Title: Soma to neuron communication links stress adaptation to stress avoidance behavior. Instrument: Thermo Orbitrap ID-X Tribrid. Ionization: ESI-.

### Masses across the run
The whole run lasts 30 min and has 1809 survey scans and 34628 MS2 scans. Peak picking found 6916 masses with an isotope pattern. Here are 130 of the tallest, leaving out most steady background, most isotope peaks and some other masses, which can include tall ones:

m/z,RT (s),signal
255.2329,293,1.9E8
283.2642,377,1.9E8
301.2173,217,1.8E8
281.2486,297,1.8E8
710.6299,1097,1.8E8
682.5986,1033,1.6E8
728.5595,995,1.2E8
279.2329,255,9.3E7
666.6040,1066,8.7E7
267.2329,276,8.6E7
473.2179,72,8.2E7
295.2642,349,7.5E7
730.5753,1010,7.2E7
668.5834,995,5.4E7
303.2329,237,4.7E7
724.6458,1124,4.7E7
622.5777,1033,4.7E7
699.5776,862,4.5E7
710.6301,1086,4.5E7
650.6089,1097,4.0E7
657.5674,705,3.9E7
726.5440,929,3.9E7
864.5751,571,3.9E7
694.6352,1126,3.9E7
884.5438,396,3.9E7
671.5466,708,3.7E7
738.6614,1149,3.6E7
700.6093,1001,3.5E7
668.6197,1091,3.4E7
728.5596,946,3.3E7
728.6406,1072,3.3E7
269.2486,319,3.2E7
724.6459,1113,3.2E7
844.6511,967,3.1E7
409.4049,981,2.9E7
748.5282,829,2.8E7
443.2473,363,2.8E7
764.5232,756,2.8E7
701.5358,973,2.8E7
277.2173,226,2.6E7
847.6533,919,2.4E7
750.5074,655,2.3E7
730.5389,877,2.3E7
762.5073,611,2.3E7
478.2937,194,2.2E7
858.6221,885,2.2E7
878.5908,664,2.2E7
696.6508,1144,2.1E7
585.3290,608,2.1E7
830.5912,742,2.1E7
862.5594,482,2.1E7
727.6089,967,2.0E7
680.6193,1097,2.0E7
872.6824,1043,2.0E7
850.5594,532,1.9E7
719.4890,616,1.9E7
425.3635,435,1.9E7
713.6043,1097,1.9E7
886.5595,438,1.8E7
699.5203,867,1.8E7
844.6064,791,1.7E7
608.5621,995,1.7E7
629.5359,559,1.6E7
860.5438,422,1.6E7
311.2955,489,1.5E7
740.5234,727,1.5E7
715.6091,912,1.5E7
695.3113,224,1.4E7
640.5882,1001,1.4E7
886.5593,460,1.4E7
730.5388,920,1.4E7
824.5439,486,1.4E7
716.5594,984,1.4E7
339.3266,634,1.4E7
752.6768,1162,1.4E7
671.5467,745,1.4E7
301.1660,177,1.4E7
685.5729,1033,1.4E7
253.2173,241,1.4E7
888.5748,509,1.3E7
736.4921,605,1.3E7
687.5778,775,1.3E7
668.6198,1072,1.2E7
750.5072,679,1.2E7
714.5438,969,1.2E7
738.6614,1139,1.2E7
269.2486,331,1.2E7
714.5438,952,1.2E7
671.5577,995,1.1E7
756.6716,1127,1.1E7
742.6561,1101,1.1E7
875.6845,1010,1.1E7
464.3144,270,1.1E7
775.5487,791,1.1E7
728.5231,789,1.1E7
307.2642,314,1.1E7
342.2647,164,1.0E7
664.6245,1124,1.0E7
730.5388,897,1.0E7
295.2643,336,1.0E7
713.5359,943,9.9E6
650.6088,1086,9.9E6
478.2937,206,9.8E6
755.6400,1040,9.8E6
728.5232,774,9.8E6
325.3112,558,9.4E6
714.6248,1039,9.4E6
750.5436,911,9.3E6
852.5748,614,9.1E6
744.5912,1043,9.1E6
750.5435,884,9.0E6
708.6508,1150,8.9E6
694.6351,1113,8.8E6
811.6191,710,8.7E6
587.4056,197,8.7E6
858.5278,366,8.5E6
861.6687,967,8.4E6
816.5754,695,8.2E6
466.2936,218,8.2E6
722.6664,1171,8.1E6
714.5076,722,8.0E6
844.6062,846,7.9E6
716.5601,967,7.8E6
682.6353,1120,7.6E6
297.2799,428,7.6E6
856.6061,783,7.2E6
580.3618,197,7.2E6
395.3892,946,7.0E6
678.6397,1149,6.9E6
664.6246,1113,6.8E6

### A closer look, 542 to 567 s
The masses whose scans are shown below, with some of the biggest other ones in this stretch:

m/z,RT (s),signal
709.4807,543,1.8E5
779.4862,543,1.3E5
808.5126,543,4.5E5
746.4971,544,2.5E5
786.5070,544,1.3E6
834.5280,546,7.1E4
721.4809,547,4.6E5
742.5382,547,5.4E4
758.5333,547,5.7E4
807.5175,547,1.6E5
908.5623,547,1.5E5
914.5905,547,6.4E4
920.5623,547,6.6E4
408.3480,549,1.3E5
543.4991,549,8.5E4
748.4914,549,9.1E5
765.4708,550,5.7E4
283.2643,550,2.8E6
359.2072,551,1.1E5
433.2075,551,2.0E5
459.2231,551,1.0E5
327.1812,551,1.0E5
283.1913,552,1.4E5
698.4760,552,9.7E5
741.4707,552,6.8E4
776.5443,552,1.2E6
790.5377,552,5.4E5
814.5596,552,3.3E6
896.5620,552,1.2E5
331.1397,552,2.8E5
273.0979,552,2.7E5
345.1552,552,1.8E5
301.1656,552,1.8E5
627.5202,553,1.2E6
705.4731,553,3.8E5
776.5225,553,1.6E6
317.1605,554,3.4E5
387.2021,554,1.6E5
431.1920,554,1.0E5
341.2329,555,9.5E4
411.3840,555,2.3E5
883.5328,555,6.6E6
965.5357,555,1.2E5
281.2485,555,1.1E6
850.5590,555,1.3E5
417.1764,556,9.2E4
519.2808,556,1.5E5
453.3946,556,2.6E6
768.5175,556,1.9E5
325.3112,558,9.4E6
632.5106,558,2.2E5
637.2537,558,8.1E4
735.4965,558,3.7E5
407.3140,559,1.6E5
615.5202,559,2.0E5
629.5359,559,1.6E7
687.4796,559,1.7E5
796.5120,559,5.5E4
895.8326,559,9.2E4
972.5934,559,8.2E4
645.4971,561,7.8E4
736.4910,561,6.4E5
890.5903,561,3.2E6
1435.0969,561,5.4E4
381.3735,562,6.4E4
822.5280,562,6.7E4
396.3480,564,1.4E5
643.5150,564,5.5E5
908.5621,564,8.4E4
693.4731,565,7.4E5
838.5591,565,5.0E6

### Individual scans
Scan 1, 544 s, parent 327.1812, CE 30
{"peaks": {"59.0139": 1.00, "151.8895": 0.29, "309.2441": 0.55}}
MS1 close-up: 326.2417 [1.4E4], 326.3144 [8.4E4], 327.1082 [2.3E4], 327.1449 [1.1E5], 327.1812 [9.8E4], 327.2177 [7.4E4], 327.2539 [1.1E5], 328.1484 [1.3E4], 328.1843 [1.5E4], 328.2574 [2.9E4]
Ion formula probably C17H27O6-. (p = 0.80) The spectrum may be mixed.
Assigned peaks: m/z 59.0139 C2H3O2-

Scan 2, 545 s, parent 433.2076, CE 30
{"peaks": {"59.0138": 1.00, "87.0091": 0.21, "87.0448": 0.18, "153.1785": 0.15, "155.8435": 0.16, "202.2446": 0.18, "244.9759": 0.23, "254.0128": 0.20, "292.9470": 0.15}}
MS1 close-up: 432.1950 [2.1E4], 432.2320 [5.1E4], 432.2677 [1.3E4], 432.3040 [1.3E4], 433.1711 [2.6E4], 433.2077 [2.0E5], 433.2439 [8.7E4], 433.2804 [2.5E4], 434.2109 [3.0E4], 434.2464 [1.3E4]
Ion formula probably C20H33O10-. This scan alone may not settle the call. (p = 0.89).
Assigned peaks: m/z 87.0448 C4H7O2-; m/z 87.0091 C3H3O3-; m/z 59.0138 C2H3O2-

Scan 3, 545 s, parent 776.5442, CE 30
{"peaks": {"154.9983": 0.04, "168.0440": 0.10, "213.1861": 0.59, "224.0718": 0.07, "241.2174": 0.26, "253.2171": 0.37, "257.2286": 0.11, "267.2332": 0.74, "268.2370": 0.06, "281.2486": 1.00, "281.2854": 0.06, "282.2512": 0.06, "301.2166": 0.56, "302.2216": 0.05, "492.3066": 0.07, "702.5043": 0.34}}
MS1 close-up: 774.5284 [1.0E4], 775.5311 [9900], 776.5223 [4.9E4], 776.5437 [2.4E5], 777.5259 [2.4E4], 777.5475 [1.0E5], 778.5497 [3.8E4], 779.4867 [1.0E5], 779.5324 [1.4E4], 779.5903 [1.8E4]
Lipid: PC 31:1 (C39H76NO8P, [M+CH3COO]-). Sum composition; the individual chains are not resolved.
Assigned peaks: m/z 301.2166 C20H29O2-; m/z 281.2854 C19H37O-; m/z 281.2486 C18H33O2-; m/z 267.2332 C17H31O2-; m/z 253.2171 C16H29O2-; m/z 241.2174 C15H29O2-; m/z 224.0718 C14H10NO2-; m/z 213.1861 C13H25O2-; m/z 168.0440 C4H11NO4P-

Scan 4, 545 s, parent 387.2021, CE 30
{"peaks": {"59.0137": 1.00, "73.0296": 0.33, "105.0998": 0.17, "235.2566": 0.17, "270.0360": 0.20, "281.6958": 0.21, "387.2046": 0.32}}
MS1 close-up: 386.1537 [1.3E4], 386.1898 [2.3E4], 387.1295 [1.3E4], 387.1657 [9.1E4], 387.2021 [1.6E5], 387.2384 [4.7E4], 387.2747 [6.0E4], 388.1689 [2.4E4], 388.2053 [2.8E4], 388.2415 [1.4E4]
Ion formula probably C19H31O8-. (p = 0.80) The spectrum may be mixed.
Assigned peaks: m/z 387.2046 C19H31O8- (precursor); m/z 73.0296 C3H5O2-; m/z 59.0137 C2H3O2-

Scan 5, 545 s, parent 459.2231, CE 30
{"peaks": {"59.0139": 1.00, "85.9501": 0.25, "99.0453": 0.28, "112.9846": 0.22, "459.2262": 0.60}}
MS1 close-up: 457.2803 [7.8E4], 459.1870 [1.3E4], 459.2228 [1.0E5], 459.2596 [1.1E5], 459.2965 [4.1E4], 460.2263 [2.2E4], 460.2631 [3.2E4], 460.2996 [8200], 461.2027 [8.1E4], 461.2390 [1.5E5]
Ion formula probably C22H35O10-. (p = 0.58) The spectrum may be mixed.
Assigned peaks: m/z 459.2262 C22H35O10- (precursor); m/z 99.0453 C5H7O2-; m/z 59.0139 C2H3O2-

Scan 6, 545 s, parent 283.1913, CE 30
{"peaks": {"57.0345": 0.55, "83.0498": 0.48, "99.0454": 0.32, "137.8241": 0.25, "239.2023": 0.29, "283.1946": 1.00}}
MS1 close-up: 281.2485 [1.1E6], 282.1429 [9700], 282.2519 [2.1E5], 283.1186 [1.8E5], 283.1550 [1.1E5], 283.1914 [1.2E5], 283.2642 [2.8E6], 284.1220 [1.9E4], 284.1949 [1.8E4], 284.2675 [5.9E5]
The ion is C16H27O4-. (p = 0.99).
Assigned peaks: m/z 283.1946 C16H27O4- (precursor); m/z 239.2023 C15H27O2- loss of CO2; m/z 99.0454 C5H7O2-; m/z 83.0498 C5H7O-; m/z 57.0345 C3H5O-
Candidates for C16H28O4 [M-H]-, with the chance of each: Koninginin A, CCCCCCC1OC23OC1CCC2C(O)CCC3O, p=0.18; none of these, p=0.82

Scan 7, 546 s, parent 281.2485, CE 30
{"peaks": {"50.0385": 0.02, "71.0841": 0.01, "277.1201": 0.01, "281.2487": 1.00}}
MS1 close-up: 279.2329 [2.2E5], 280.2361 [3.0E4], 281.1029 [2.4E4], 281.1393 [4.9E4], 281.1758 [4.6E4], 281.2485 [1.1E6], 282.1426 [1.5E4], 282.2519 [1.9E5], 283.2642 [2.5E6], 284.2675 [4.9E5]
Ion formula probably C18H33O2-. This scan alone may not settle the call.

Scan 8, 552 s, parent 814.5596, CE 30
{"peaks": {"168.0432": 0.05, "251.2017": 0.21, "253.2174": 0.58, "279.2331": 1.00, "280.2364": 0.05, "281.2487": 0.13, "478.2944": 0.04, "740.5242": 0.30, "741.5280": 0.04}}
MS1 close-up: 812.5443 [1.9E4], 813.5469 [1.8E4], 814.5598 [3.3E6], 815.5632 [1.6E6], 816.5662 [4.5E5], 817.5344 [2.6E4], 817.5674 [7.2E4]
Level 3: PC 16:1_18:2 | C42H78NO8P | [M+CH3COO]-.
Assigned peaks: m/z 740.5242 C41H75NO8P- loss of C3H6O2; m/z 478.2944 C23H45NO7P-; m/z 281.2487 C18H33O2-; m/z 279.2331 C18H31O2-; m/z 253.2174 C16H29O2-; m/z 251.2017 C16H27O2-; m/z 168.0432 C4H11NO4P-

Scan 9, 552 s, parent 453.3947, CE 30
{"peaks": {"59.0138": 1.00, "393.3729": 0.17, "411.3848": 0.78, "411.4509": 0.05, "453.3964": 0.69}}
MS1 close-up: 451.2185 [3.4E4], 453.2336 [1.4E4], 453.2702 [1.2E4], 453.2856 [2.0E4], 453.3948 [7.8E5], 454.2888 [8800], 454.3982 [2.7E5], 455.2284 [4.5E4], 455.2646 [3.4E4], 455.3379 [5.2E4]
The ion is C28H53O4-. (p = 1.00). Class: Fatty Acyls.
Assigned peaks: m/z 453.3964 C28H53O4- (precursor); m/z 411.3848 C26H51O3- loss of C2H2O; m/z 393.3729 C26H49O2- loss of C2H4O2; m/z 59.0138 C2H3O2-

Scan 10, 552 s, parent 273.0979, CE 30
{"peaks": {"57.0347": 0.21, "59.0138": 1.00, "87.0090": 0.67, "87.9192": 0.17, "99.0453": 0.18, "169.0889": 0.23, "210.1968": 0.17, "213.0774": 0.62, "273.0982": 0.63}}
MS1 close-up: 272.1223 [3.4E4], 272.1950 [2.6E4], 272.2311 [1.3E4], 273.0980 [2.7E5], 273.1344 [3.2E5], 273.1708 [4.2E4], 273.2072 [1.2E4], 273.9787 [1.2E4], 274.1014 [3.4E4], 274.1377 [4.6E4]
The ion is C12H17O7-. (p = 0.99).
Assigned peaks: m/z 273.0982 C12H17O7- (precursor); m/z 213.0774 C10H13O5- loss of C2H4O2; m/z 99.0453 C5H7O2-; m/z 87.0090 C3H3O3-; m/z 59.0138 C2H3O2-; m/z 57.0347 C3H5O-

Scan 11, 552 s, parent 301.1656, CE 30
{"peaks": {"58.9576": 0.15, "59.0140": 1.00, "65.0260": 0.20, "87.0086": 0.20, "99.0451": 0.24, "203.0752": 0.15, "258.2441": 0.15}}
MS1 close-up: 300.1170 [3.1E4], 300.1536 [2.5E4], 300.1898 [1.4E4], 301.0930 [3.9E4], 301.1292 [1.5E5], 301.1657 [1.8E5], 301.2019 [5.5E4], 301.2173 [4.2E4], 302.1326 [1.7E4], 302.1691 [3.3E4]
The ion is C15H25O6-. (p = 0.99).
Assigned peaks: m/z 99.0451 C5H7O2-; m/z 87.0086 C3H3O3-; m/z 59.0140 C2H3O2-

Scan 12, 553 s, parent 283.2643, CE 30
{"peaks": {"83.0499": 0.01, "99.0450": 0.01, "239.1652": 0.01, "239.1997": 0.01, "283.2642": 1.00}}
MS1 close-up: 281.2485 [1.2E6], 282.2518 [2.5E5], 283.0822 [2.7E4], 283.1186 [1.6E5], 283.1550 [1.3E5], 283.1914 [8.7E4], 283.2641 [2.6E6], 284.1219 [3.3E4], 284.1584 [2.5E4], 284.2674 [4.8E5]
The ion is C18H35O2-. Possibly formed in the source. (p = 0.91).
Assigned peaks: m/z 283.2642 C18H35O2- (precursor); m/z 99.0450 C5H7O2-; m/z 83.0499 C5H7O-

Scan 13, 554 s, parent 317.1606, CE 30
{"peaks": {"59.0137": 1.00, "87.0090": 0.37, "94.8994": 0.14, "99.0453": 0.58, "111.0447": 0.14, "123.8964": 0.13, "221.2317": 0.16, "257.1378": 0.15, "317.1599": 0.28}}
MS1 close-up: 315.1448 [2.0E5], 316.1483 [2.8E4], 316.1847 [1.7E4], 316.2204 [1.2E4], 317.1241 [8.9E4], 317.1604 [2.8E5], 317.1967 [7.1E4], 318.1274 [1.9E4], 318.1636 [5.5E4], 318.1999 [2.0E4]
The ion is C15H25O7-. (p = 0.95).
Assigned peaks: m/z 317.1599 C15H25O7- (precursor); m/z 111.0447 C6H7O2-; m/z 99.0453 C5H7O2-; m/z 87.0090 C3H3O3-; m/z 59.0137 C2H3O2-

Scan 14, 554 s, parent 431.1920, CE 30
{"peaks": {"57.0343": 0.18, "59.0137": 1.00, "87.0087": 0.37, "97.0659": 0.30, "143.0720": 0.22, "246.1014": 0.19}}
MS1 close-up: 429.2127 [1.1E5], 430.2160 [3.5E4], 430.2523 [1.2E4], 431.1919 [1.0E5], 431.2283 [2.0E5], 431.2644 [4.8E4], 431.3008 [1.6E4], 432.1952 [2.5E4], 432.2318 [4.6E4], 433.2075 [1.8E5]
The ion is C20H31O10-. (p = 0.95).
Assigned peaks: m/z 143.0720 C7H11O3-; m/z 97.0659 C6H9O-; m/z 87.0087 C3H3O3-; m/z 59.0137 C2H3O2-; m/z 57.0343 C3H5O-

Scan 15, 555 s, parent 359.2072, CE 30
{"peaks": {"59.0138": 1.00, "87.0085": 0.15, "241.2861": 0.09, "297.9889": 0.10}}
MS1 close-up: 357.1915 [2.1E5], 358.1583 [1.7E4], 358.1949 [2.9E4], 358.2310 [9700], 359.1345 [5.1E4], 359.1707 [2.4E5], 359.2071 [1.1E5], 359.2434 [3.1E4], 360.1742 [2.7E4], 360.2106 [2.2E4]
The ion is C18H31O7-. (p = 0.97).
Assigned peaks: m/z 87.0085 C3H3O3-; m/z 59.0138 C2H3O2-

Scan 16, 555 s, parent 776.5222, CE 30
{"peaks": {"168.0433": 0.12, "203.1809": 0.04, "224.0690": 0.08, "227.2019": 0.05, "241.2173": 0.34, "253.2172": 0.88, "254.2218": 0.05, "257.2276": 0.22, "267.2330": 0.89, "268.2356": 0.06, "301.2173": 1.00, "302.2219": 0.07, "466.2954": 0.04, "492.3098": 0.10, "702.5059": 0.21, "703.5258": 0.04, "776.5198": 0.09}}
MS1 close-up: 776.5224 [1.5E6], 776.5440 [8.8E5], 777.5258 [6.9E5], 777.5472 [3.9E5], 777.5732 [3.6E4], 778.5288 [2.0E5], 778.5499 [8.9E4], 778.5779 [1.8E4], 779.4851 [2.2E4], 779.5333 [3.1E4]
Comes out with scan 8, and together they fit one molecule, C42H78NO8P, as [M+CH3COO]- there and [M+Na-2H]- here. From this scan alone: Likely formula C44H76NO8P ([M-H]-, ion C44H75NO8P-). (p = 0.95). Class: Glycerophospholipids.
Assigned peaks: m/z 776.5198 C44H75NO8P- (precursor); m/z 492.3098 C24H47NO7P-; m/z 466.2954 C29H40NO4-; m/z 301.2173 C20H29O2-; m/z 267.2330 C17H31O2-; m/z 257.2276 C19H29-; m/z 253.2172 C16H29O2-; m/z 241.2173 C15H29O2-; m/z 227.2019 C14H27O2-; m/z 224.0690 C7H15NO5P-; m/z 203.1809 C15H23-; m/z 168.0433 C4H11NO4P-

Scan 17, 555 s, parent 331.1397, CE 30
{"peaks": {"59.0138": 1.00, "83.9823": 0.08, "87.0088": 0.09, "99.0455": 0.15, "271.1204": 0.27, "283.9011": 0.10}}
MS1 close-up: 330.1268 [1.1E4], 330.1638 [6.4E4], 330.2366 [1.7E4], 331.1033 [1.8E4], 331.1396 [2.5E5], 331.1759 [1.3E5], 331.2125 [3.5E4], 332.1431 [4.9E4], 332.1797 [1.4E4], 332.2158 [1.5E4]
The ion is C15H23O8-. (p = 0.99).
Assigned peaks: m/z 99.0455 C5H7O2-; m/z 87.0088 C3H3O3-; m/z 59.0138 C2H3O2-

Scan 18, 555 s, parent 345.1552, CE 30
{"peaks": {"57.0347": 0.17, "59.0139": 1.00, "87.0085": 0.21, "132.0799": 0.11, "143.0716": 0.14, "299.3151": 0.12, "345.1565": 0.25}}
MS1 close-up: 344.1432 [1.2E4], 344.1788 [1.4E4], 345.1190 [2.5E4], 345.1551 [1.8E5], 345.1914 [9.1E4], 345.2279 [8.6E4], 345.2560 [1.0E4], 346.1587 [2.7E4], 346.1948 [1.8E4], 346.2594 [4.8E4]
The ion is C16H25O8-. (p = 0.97).
Assigned peaks: m/z 345.1565 C16H25O8- (precursor); m/z 143.0716 C7H11O3-; m/z 87.0085 C3H3O3-; m/z 59.0139 C2H3O2-; m/z 57.0347 C3H5O-

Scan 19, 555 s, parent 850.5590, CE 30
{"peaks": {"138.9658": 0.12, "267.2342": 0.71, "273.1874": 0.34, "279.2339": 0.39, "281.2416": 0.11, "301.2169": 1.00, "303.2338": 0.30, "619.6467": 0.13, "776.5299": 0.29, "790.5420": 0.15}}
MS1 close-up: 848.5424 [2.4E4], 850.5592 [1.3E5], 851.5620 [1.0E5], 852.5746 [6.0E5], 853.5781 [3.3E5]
Fragments are those of a phosphatidylcholine. Mass fits PC 18:2_20:4, C46H80NO8P, as [M+HCOO]-. Chain lengths come from the fragments; sn-positions and double-bond positions are open.
Assigned peaks: m/z 303.2338 C20H31O2-; m/z 301.2169 C20H29O2-; m/z 279.2339 C18H31O2-

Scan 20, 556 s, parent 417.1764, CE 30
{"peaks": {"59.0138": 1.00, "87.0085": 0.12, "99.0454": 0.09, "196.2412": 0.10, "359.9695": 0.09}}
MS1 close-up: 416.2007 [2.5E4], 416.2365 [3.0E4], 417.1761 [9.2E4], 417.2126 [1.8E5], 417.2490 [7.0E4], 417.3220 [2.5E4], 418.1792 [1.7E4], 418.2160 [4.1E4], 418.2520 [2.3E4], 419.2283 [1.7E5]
The ion is C19H29O10-. (p = 0.97).
Assigned peaks: m/z 99.0454 C5H7O2-; m/z 87.0085 C3H3O3-; m/z 59.0138 C2H3O2-

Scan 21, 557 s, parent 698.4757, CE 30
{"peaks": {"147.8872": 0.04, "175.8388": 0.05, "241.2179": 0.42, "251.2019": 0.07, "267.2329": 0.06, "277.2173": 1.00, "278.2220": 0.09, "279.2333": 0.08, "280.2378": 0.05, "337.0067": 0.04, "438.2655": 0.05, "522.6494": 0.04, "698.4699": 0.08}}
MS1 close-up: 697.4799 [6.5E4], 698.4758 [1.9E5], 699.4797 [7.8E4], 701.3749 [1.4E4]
Ion formula probably C38H69NO8P-.
Assigned peaks: m/z 698.4699 C38H69NO8P- (precursor); m/z 279.2333 C18H31O2-; m/z 277.2173 C18H29O2-; m/z 267.2329 C17H31O2-; m/z 251.2019 C16H27O2-; m/z 241.2179 C15H29O2-

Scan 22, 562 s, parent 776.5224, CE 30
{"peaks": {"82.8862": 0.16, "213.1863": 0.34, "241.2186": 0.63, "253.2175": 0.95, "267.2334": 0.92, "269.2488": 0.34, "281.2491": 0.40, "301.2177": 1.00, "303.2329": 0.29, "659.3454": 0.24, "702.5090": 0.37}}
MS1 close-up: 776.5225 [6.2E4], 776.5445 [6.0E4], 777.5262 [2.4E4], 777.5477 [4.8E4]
Appears at about the same time as scan 8, and the two masses fit one molecule, C42H78NO8P, as [M+CH3COO]- there and [M+Na-2H]- here. Going by this scan only: Likely formula C44H76NO8P ([M-H]-, ion C44H75NO8P-). (p = 0.91). Class: Glycerophospholipids.
Assigned peaks: m/z 303.2329 C20H31O2-; m/z 301.2177 C20H29O2-; m/z 281.2491 C18H33O2-; m/z 269.2488 C17H33O2-; m/z 267.2334 C17H31O2-; m/z 253.2175 C16H29O2-; m/z 213.1863 C13H25O2-

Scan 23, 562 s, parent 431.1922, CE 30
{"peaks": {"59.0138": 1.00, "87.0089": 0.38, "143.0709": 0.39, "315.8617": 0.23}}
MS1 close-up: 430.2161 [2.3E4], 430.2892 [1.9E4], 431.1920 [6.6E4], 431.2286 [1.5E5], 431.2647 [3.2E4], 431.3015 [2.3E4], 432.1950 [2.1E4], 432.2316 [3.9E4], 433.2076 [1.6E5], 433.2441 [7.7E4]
Ion formula probably C20H31O10-. (p = 0.69) The spectrum may be mixed.
Assigned peaks: m/z 143.0709 C7H11O3-; m/z 87.0089 C3H3O3-; m/z 59.0138 C2H3O2-

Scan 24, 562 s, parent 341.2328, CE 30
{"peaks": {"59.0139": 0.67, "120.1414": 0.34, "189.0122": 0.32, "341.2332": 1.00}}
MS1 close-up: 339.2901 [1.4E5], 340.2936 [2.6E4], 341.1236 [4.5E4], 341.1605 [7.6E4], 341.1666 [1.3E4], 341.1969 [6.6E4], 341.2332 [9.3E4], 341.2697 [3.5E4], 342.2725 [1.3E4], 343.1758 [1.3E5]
Ion formula probably C19H33O5-. (p = 0.72) The spectrum may be mixed.
Assigned peaks: m/z 341.2332 C19H33O5- (precursor); m/z 59.0139 C2H3O2-

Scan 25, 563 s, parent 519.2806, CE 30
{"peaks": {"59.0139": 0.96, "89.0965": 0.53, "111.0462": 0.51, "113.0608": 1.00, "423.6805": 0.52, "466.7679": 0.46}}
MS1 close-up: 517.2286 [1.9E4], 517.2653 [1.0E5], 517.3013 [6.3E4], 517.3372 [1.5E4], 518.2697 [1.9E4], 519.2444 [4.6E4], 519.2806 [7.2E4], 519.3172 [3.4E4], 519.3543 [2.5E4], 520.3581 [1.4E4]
Ion formula probably C25H43O11-. Another ion of the same compound would help confirm this. (p = 0.65) The spectrum may be mixed.
Assigned peaks: m/z 113.0608 C6H9O2-; m/z 111.0462 C6H7O2-; m/z 89.0965 C5H13O-; m/z 59.0139 C2H3O2-

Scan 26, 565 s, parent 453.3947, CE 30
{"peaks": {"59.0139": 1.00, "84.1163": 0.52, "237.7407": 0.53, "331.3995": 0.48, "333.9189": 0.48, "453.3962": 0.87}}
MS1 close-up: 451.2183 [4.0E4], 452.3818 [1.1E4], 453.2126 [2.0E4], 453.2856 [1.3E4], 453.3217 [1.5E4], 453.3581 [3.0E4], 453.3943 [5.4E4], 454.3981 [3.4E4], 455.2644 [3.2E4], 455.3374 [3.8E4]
The ion is C28H53O4-. This scan alone may not settle the call. Much of the strong signal is not assigned to this ion. The spectrum may be mixed.

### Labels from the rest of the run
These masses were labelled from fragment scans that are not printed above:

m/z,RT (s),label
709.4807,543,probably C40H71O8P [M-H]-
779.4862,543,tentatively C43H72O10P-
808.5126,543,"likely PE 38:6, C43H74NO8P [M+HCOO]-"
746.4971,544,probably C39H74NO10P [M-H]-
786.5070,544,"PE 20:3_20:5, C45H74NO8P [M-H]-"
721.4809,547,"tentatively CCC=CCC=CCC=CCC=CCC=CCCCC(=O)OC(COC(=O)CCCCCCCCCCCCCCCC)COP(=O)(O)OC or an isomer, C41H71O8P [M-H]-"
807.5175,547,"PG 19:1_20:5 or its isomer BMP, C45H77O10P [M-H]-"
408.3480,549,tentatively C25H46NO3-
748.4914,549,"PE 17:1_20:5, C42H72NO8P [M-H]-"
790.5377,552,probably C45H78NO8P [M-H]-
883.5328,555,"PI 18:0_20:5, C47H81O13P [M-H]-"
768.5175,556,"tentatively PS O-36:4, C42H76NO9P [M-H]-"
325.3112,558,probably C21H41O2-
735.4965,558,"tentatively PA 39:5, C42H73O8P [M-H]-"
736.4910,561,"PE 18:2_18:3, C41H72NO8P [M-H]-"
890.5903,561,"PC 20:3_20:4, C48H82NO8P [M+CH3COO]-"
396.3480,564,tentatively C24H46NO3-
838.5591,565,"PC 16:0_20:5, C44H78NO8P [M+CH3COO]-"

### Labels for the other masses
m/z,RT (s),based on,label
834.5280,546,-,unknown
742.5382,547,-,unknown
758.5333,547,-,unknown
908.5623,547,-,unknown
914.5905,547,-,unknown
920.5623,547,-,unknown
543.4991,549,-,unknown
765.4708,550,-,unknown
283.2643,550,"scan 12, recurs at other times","C18H35O2- (perhaps background, or a peak's tail)"
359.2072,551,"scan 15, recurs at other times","C18H31O7- (perhaps background, or a peak's tail)"
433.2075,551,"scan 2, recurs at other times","tentatively C20H33O10- (perhaps background, or a peak's tail)"
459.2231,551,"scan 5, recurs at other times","tentatively C22H35O10- (the spectrum may be mixed) (perhaps background, or a peak's tail)"
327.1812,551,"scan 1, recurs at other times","tentatively C17H27O6- (the spectrum may be mixed) (perhaps background, or a peak's tail)"
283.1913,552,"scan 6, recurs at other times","C16H27O4- (perhaps background, or a peak's tail)"
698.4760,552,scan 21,tentatively C38H69NO8P-
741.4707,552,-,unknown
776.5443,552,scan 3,"PC 31:1, C39H76NO8P [M+CH3COO]-"
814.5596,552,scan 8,"PC 16:1_18:2, C42H78NO8P [M+CH3COO]-"
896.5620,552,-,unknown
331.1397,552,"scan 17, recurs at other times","C15H23O8- (perhaps background, or a peak's tail)"
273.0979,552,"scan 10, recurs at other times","C12H17O7- (perhaps background, or a peak's tail)"
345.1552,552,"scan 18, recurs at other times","C16H25O8- (perhaps background, or a peak's tail)"
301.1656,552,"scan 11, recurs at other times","C15H25O6- (perhaps background, or a peak's tail)"
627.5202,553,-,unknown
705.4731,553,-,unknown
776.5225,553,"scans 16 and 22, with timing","probably C44H76NO8P [M-H]-, though it may just be [M+Na-2H]- of the molecule that gives 814.5596 (PC 16:1_18:2)"
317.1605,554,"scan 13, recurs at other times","C15H25O7- (perhaps background, or a peak's tail)"
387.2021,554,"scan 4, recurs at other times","tentatively C19H31O8- (the spectrum may be mixed) (perhaps background, or a peak's tail)"
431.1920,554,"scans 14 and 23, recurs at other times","C20H31O10- (perhaps background, or a peak's tail)"
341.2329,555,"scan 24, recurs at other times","tentatively C19H33O5- (the spectrum may be mixed) (perhaps background, or a peak's tail)"
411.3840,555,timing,probably an in-source fragment of the molecule that gives 453.3946 (C28H53O4-)
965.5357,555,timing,probably [M-H+CH3COONa]- of the molecule that gives 883.5328 (PI 18:0_20:5)
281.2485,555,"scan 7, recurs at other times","tentatively C18H33O2- (perhaps background, or a peak's tail)"
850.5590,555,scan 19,"PC 18:2_20:4, C46H80NO8P [M+HCOO]-"
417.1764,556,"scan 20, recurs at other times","C19H29O10- (perhaps background, or a peak's tail)"
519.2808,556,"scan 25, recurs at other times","tentatively C25H43O11- (the spectrum may be mixed) (perhaps background, or a peak's tail)"
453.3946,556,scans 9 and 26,C28H53O4-
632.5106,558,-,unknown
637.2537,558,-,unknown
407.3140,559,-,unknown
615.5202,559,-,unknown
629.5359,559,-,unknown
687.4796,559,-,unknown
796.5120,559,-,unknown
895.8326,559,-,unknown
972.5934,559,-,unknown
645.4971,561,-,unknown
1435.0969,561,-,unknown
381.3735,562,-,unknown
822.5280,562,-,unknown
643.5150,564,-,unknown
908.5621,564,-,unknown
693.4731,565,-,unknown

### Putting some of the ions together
- At 555 s, 2 masses probably come from one molecule, PI 18:0_20:5 (C47H81O13P): 883.5328 [M-H]- and 965.5357 [M-H+CH3COONa]-.